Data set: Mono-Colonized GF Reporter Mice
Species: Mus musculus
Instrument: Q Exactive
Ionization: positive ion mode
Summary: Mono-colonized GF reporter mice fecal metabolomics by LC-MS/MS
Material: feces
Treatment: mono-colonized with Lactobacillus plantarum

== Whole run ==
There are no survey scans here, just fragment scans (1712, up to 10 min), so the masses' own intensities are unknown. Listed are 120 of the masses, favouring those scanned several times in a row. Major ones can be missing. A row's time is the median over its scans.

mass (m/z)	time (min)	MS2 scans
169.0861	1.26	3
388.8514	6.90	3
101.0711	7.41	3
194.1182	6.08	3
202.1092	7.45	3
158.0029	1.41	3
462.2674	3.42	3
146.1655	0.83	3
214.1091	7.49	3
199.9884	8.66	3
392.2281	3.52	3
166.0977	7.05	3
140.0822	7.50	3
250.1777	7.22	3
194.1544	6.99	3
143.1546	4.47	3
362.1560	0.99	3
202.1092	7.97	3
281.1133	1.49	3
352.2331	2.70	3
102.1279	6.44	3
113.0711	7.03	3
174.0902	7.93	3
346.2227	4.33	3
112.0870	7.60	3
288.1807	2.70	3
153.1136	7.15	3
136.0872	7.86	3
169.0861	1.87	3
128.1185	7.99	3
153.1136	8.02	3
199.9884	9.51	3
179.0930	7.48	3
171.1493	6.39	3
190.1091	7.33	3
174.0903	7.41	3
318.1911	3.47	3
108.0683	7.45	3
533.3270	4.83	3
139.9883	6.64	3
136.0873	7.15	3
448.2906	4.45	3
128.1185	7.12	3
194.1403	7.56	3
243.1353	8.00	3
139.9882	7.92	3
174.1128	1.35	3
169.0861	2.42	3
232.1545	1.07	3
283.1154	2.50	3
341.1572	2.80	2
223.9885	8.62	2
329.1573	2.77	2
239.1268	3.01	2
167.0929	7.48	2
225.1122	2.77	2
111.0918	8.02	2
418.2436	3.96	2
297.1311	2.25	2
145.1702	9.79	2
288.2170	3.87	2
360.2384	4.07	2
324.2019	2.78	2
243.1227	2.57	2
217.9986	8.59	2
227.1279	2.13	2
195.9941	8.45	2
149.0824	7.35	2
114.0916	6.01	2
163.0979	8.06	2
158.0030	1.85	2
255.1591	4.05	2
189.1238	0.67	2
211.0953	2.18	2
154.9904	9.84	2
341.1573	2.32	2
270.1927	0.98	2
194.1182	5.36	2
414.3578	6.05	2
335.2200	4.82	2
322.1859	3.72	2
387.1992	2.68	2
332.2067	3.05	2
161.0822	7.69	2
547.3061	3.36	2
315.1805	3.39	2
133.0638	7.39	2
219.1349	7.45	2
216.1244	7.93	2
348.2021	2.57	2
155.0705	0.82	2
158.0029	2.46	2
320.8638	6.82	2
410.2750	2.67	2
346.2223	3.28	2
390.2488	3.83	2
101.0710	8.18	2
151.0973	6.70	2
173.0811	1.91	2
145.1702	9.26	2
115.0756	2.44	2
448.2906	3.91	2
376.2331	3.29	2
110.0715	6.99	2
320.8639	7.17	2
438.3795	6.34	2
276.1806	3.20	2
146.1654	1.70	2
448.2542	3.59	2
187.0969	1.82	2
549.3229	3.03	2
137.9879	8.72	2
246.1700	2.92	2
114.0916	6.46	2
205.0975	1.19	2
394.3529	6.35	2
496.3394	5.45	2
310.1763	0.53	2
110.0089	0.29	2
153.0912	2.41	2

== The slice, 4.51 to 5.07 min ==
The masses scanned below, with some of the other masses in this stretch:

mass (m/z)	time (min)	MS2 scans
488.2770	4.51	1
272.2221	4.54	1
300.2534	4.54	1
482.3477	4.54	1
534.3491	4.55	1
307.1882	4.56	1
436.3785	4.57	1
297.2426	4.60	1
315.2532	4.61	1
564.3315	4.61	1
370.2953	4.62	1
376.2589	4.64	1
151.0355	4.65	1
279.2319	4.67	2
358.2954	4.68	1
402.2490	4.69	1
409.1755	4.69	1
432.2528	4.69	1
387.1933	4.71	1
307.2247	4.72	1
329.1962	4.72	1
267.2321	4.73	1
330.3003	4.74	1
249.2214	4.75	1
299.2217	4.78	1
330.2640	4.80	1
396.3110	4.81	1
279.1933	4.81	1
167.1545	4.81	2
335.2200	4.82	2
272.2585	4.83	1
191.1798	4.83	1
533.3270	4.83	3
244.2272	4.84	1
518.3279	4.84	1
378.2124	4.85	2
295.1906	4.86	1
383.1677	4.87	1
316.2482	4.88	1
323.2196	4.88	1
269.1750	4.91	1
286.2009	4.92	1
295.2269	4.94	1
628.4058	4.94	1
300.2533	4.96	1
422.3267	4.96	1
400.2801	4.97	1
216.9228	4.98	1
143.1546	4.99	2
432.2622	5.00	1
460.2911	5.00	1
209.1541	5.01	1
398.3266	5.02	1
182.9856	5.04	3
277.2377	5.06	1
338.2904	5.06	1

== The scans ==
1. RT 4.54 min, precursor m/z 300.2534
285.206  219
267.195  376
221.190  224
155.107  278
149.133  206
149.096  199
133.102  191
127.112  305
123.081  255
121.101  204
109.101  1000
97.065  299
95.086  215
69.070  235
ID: Ion C17H34NO3+, likely [M+NH4]+ of C17H30O3; structure open.
Assigned peaks: 69.070 = C5H9+; 95.086 = C7H11+; 97.065 = C6H9O+; 109.101 = C8H13+; 121.101 = C9H13+; 127.112 = C8H15O+; 133.102 = C10H13+; 149.096 = C10H13O+; 149.133 = C11H17+; 155.107 = C9H15O2+; 221.190 = C15H25O+

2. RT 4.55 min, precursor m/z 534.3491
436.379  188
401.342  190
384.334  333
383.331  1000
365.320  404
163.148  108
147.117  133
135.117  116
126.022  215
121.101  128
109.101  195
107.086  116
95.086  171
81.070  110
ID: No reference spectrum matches. No formula scored well. Small ions: 163.148 C12H19+, 147.117 C11H15+, 135.117 C10H15+, 121.101 C9H13+, 109.101 C8H13+, 107.086 C8H11+, 95.086 C7H11+, 81.070 C6H9+.

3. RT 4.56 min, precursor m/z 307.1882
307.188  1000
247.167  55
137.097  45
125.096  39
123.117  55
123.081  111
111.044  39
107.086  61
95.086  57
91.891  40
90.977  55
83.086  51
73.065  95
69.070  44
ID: Ion formula probably C16H28NaO4+.
Assigned peaks: 69.070 = C5H9+; 73.065 = C4H9O+; 83.086 = C6H11+; 95.086 = C7H11+; 107.086 = C8H11+; 111.044 = C6H7O2+; 123.117 = C9H15+; 125.096 = C8H13O+; 137.097 = C9H13O+; 247.167 = C14H24NaO2+; 307.188 = precursor

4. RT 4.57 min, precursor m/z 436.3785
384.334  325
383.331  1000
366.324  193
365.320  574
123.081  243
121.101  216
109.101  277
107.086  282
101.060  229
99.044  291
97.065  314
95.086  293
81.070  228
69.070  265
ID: Ion C27H50NO3+, likely [M+NH4]+ of C27H46O3; structure open. Likely class: Steroids and steroid derivatives.
Assigned peaks: 69.070 = C5H9+; 81.070 = C6H9+; 95.086 = C7H11+; 97.065 = C6H9O+; 99.044 = C5H7O2+; 101.060 = C5H9O2+; 107.086 = C8H11+; 109.101 = C8H13+; 121.101 = C9H13+; 365.320 = C27H41+; 383.331 = C27H43O+

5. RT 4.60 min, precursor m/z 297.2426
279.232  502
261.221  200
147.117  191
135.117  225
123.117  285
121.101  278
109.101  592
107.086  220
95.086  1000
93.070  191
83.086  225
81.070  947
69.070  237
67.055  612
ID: A weak lead: FA 18:1;O2, C18H34O4, [M+H-H2O]+.
Assigned peaks: 67.055 = C5H7+; 69.070 = C5H9+; 81.070 = C6H9+; 83.086 = C6H11+; 93.070 = C7H9+; 95.086 = C7H11+; 107.086 = C8H11+; 109.101 = C8H13+; 121.101 = C9H13+; 123.117 = C9H15+; 135.117 = C10H15+; 147.117 = C11H15+; 261.221 = C18H29O+; 279.232 = C18H31O2+

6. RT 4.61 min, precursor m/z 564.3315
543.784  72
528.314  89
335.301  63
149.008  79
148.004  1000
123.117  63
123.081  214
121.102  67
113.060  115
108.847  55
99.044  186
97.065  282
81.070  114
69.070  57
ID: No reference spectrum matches. No formula scored well. Small ions: 123.117 C9H15+, 121.102 C9H13+, 113.060 C6H9O2+, 99.044 C5H7O2+, 97.065 C6H9O+, 81.070 C6H9+, 69.070 C5H9+.

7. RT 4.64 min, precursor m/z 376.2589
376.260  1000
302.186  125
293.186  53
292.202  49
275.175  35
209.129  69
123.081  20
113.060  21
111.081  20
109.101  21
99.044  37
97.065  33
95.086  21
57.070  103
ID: Ion formula probably C21H34N3O3+.
Assigned peaks: 57.070 = C4H9+; 95.086 = C7H11+; 97.065 = C6H9O+; 99.044 = C5H7O2+; 109.101 = C8H13+; 111.081 = C7H11O+; 113.060 = C6H9O2+; 209.129 = C11H17N2O2+; 275.175 = C16H23N2O2+; 292.202 = C16H26N3O2+; 293.186 = C16H25N2O3+; 302.186 = C17H24N3O2+; 376.260 = precursor
Candidates for C21H33N3O3 [M+H]+, with the chance of each: CC(C)(C)C(=O)Nc1cc(NC(=O)C(C)(C)C)cc(NC(=O)C(C)(C)C)c1, p=38%; not listed, p=62%

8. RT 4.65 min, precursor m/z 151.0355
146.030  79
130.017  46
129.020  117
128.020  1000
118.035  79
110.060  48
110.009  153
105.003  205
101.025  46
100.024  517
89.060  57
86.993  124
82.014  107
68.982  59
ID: Likely magnesium adduct ion: MgC5H7N2O2+.

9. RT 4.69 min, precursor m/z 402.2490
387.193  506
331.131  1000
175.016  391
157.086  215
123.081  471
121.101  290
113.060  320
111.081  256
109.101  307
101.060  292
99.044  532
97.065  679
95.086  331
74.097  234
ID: Ion formula probably C20H36NO7+.
Assigned peaks: 95.086 = C7H11+; 97.065 = C6H9O+; 99.044 = C5H7O2+; 101.060 = C5H9O2+; 109.101 = C8H13+; 111.081 = C7H11O+; 113.060 = C6H9O2+; 121.101 = C9H13+; 157.086 = C8H13O3+

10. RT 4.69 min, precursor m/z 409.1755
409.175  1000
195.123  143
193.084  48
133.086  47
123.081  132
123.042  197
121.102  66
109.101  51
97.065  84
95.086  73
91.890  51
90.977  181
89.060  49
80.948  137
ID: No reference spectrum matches. No formula scored well. Small ions: 133.086 C6H13O3+, 121.102 C9H13+, 109.101 C8H13+, 97.065 C6H9O+, 95.086 C7H11+, 89.060 C4H9O2+. Commonly read as 133.086 (polyethylene glycol unit), 89.060 (polyethylene glycol unit), though other structures fit.

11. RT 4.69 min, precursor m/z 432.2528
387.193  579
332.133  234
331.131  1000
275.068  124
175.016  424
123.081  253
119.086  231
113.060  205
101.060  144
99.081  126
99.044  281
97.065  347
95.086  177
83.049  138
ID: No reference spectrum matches. No formula scored well. Small ions: 119.086 C9H11+, 113.060 C6H9O2+, 101.060 C5H9O2+, 99.081 C6H11O+, 99.044 C5H7O2+, 97.065 C6H9O+, 95.086 C7H11+, 83.049 C5H7O+.

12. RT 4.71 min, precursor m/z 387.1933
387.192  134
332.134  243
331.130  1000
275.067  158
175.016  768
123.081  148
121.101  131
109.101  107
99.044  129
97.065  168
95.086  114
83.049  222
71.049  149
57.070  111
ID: Ion C21H27N2O5+, likely [M+H]+ of C21H26N2O5; structure open.
Assigned peaks: 57.070 = C4H9+; 71.049 = C4H7O+; 83.049 = C5H7O+; 95.086 = C7H11+; 97.065 = C6H9O+; 99.044 = C5H7O2+; 109.101 = C8H13+; 121.101 = C9H13+; 275.067 = C13H11N2O5+; 331.130 = C17H19N2O5+; 387.192 = precursor

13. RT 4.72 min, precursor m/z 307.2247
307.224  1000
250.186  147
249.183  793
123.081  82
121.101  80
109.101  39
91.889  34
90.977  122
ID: Ion formula probably C17H32NaO3+.
Assigned peaks: 109.101 = C8H13+; 121.101 = C9H13+; 249.183 = C14H26NaO2+; 307.224 = precursor

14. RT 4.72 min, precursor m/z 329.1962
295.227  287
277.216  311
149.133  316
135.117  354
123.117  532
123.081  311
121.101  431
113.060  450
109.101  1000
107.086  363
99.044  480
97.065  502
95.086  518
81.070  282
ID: Ion formula probably C17H29O6+.
Assigned peaks: 81.070 = C6H9+; 95.086 = C7H11+; 97.065 = C6H9O+; 99.044 = C5H7O2+; 107.086 = C8H11+; 109.101 = C8H13+; 113.060 = C6H9O2+; 121.101 = C9H13+; 123.117 = C9H15+; 135.117 = C10H15+; 149.133 = C11H17+

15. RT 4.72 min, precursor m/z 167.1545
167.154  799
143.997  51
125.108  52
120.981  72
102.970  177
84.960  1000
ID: Ion formula probably C10H19N2+. This spectrum alone may not be enough to confirm it. Some main peaks are unassigned, so the spectrum may be mixed.

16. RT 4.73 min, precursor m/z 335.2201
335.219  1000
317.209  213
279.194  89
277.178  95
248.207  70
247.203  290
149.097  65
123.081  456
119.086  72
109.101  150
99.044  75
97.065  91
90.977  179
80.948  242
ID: Ion C18H32NaO4+, likely [M+Na]+ of C18H32O4; structure open.
Assigned peaks: 97.065 = C6H9O+; 99.044 = C5H7O2+; 109.101 = C8H13+; 119.086 = C9H11+; 149.097 = C10H13O+; 247.203 = C15H28NaO+; 277.178 = C15H26NaO3+; 279.194 = C15H28NaO3+; 317.209 = C18H30NaO3+; 335.219 = precursor

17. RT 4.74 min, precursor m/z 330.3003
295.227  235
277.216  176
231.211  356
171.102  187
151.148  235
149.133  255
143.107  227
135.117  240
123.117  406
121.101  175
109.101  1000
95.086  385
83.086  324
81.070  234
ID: Ion formula probably C19H40NO3+. This scan alone may not settle the call.
Assigned peaks: 81.070 = C6H9+; 83.086 = C6H11+; 95.086 = C7H11+; 109.101 = C8H13+; 121.101 = C9H13+; 123.117 = C9H15+; 135.117 = C10H15+; 143.107 = C8H15O2+; 149.133 = C11H17+; 151.148 = C11H19+; 171.102 = C9H15O3+; 231.211 = C17H27+

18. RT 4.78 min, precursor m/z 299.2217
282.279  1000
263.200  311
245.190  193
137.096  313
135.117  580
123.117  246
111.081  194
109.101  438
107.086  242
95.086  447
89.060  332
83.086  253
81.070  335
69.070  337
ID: Ion C17H31O4+, likely [M+H]+ of C17H30O4; structure open.
Assigned peaks: 69.070 = C5H9+; 81.070 = C6H9+; 83.086 = C6H11+; 95.086 = C7H11+; 107.086 = C8H11+; 109.101 = C8H13+; 111.081 = C7H11O+; 123.117 = C9H15+; 135.117 = C10H15+; 137.096 = C9H13O+; 245.190 = C17H25O+; 263.200 = C17H27O2+

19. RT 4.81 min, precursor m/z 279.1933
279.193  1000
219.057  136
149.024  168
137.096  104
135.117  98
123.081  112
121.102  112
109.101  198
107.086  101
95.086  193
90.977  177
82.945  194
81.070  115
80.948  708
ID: Ion formula C15H28NaO3+; adduct and structure open. This ion alone may not settle the call.

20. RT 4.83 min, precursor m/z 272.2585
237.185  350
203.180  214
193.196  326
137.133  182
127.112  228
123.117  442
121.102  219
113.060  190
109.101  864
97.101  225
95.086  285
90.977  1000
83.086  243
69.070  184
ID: Ion C16H34NO2+, likely [M+NH4]+ of C16H30O2; structure open.
Assigned peaks: 69.070 = C5H9+; 83.086 = C6H11+; 95.086 = C7H11+; 97.101 = C7H13+; 109.101 = C8H13+; 113.060 = C6H9O2+; 121.102 = C9H13+; 123.117 = C9H15+; 127.112 = C8H15O+; 137.133 = C10H17+; 193.196 = C14H25+

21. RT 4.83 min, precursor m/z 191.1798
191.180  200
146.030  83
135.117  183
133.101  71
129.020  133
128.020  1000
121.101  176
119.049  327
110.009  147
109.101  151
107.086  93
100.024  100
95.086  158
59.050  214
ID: Ion formula probably C14H23+. Some main peaks are unassigned, so the spectrum may be mixed.

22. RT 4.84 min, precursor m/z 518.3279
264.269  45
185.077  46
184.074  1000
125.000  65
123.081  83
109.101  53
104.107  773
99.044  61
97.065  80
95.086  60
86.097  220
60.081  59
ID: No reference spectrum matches. Ranked ion formulas (unconfirmed): C33H44NO4+, score 0.24. Small ions: 109.101 C8H13+, 104.107 C5H14NO+, 99.044 C5H7O2+, 97.065 C6H9O+, 95.086 C7H11+, 86.097 C5H12N+, 60.081 C3H10N+. Commonly read as 104.107 (choline), though other structures fit.

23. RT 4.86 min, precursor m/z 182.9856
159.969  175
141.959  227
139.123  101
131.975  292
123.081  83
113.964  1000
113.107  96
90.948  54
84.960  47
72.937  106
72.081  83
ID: Likely inorganic or metal-containing ion.

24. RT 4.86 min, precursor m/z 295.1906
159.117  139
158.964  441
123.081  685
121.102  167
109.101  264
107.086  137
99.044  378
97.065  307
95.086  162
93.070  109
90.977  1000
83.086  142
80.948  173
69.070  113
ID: Ion formula probably C17H27O4+.
Assigned peaks: 69.070 = C5H9+; 83.086 = C6H11+; 93.070 = C7H9+; 95.086 = C7H11+; 97.065 = C6H9O+; 99.044 = C5H7O2+; 107.086 = C8H11+; 109.101 = C8H13+; 121.102 = C9H13+; 159.117 = C12H15+

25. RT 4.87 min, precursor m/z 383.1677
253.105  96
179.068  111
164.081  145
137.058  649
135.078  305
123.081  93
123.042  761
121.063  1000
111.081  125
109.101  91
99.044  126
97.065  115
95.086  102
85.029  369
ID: Ion C17H28NaO8+, likely [M+Na]+ of C17H28O8; structure open.
Assigned peaks: 85.029 = C4H5O2+; 95.086 = C7H11+; 97.065 = C6H9O+; 99.044 = C5H7O2+; 109.101 = C8H13+; 111.081 = C7H11O+; 121.063 = C6H10NaO+; 123.042 = C5H8NaO2+; 135.078 = C7H12NaO+; 137.058 = C6H10NaO2+; 179.068 = C8H12NaO3+; 253.105 = C11H18NaO5+

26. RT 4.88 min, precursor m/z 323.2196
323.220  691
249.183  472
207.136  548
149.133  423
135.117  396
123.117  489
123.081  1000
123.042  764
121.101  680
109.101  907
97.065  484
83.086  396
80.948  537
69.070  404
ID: Ion formula probably C17H32NaO4+. This ion alone may not settle the call.
Assigned peaks: 69.070 = C5H9+; 83.086 = C6H11+; 97.065 = C6H9O+; 109.101 = C8H13+; 121.101 = C9H13+; 123.042 = C5H8NaO2+; 123.117 = C9H15+; 135.117 = C10H15+; 149.133 = C11H17+; 207.136 = C11H20NaO2+; 249.183 = C14H26NaO2+; 323.220 = precursor

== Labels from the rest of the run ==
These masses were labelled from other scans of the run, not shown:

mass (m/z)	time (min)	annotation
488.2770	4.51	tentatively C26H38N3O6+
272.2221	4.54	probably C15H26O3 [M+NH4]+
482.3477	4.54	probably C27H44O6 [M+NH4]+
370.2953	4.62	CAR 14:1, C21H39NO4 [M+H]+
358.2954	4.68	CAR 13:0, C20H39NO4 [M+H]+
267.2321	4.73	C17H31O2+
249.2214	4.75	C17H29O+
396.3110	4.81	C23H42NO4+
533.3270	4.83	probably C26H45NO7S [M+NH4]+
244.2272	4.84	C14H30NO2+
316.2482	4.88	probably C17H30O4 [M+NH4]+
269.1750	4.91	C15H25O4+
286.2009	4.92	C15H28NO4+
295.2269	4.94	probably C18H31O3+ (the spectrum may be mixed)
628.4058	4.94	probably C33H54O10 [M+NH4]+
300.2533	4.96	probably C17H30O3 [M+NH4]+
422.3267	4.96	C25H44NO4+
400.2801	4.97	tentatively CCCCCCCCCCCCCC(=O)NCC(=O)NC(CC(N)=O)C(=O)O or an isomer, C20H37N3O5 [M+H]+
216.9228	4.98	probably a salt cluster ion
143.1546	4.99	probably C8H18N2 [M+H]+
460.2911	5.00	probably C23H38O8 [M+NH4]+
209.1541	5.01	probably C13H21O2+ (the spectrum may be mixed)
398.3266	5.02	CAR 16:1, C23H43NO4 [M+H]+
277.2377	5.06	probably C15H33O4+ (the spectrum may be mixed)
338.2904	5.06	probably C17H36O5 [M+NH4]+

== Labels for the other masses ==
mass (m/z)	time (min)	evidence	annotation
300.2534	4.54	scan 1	probably C17H30O3 [M+NH4]+
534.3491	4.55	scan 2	not assigned
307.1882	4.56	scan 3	tentatively C16H28NaO4+
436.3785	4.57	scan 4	probably C27H46O3 [M+NH4]+
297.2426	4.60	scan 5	tentatively FA 18:1;O2, C18H34O4 [M+H-H2O]+
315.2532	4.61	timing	probably [M+H]+ of the molecule that gives 297.2426 (tentatively FA 18:1;O2)
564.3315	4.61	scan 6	not assigned
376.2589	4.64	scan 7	tentatively C21H34N3O3+
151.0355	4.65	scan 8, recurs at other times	probably a magnesium adduct ion (perhaps background, or a peak's tail)
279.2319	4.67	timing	probably [M+H-2H2O]+ of the molecule that gives 297.2426 (tentatively FA 18:1;O2)
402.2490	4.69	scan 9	tentatively C20H36NO7+
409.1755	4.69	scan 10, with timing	probably [M+Na]+ of the molecule that gives 387.1933 (C21H26N2O5)
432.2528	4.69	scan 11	not assigned
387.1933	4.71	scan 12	probably C21H26N2O5 [M+H]+
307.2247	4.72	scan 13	tentatively C17H32NaO3+
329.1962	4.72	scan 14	tentatively C17H29O6+
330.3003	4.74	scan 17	tentatively C19H40NO3+
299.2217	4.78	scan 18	probably C17H30O4 [M+H]+
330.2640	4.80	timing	probably [M+NH4]+ of the molecule that gives 335.2200 (C18H32O4)
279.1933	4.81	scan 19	probably C15H28NaO3+
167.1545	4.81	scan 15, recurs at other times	tentatively C10H19N2+ (the spectrum may be mixed) (perhaps background, or a peak's tail)
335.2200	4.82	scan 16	probably C18H32O4 [M+Na]+
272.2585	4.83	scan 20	probably C16H30O2 [M+NH4]+
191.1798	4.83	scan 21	tentatively C14H23+ (the spectrum may be mixed)
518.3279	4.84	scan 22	not assigned
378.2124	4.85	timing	probably [M+NH4]+ of the molecule that gives 383.1677 (C17H28O8)
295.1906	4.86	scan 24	tentatively C17H27O4+
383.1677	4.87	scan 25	probably C17H28O8 [M+Na]+
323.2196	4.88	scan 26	tentatively C17H32NaO4+
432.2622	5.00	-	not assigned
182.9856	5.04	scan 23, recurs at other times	probably an inorganic or metal-containing ion (perhaps background, or a peak's tail)

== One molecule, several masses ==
- At 4.60 min, 3 masses probably come from one molecule, tentatively FA 18:1;O2 (C18H34O4): 297.2426 [M+H-H2O]+, 315.2532 [M+H]+ and 279.2319 [M+H-2H2O]+.
- At 4.71 min, 2 masses probably come from one molecule, C21H26N2O5: 387.1933 [M+H]+ and 409.1755 [M+Na]+.
- At 4.82 min, 2 masses probably come from one molecule, C18H32O4: 335.2200 [M+Na]+ and 330.2640 [M+NH4]+.
- At 4.87 min, 2 masses probably come from one molecule, C17H28O8: 383.1677 [M+Na]+ and 378.2124 [M+NH4]+.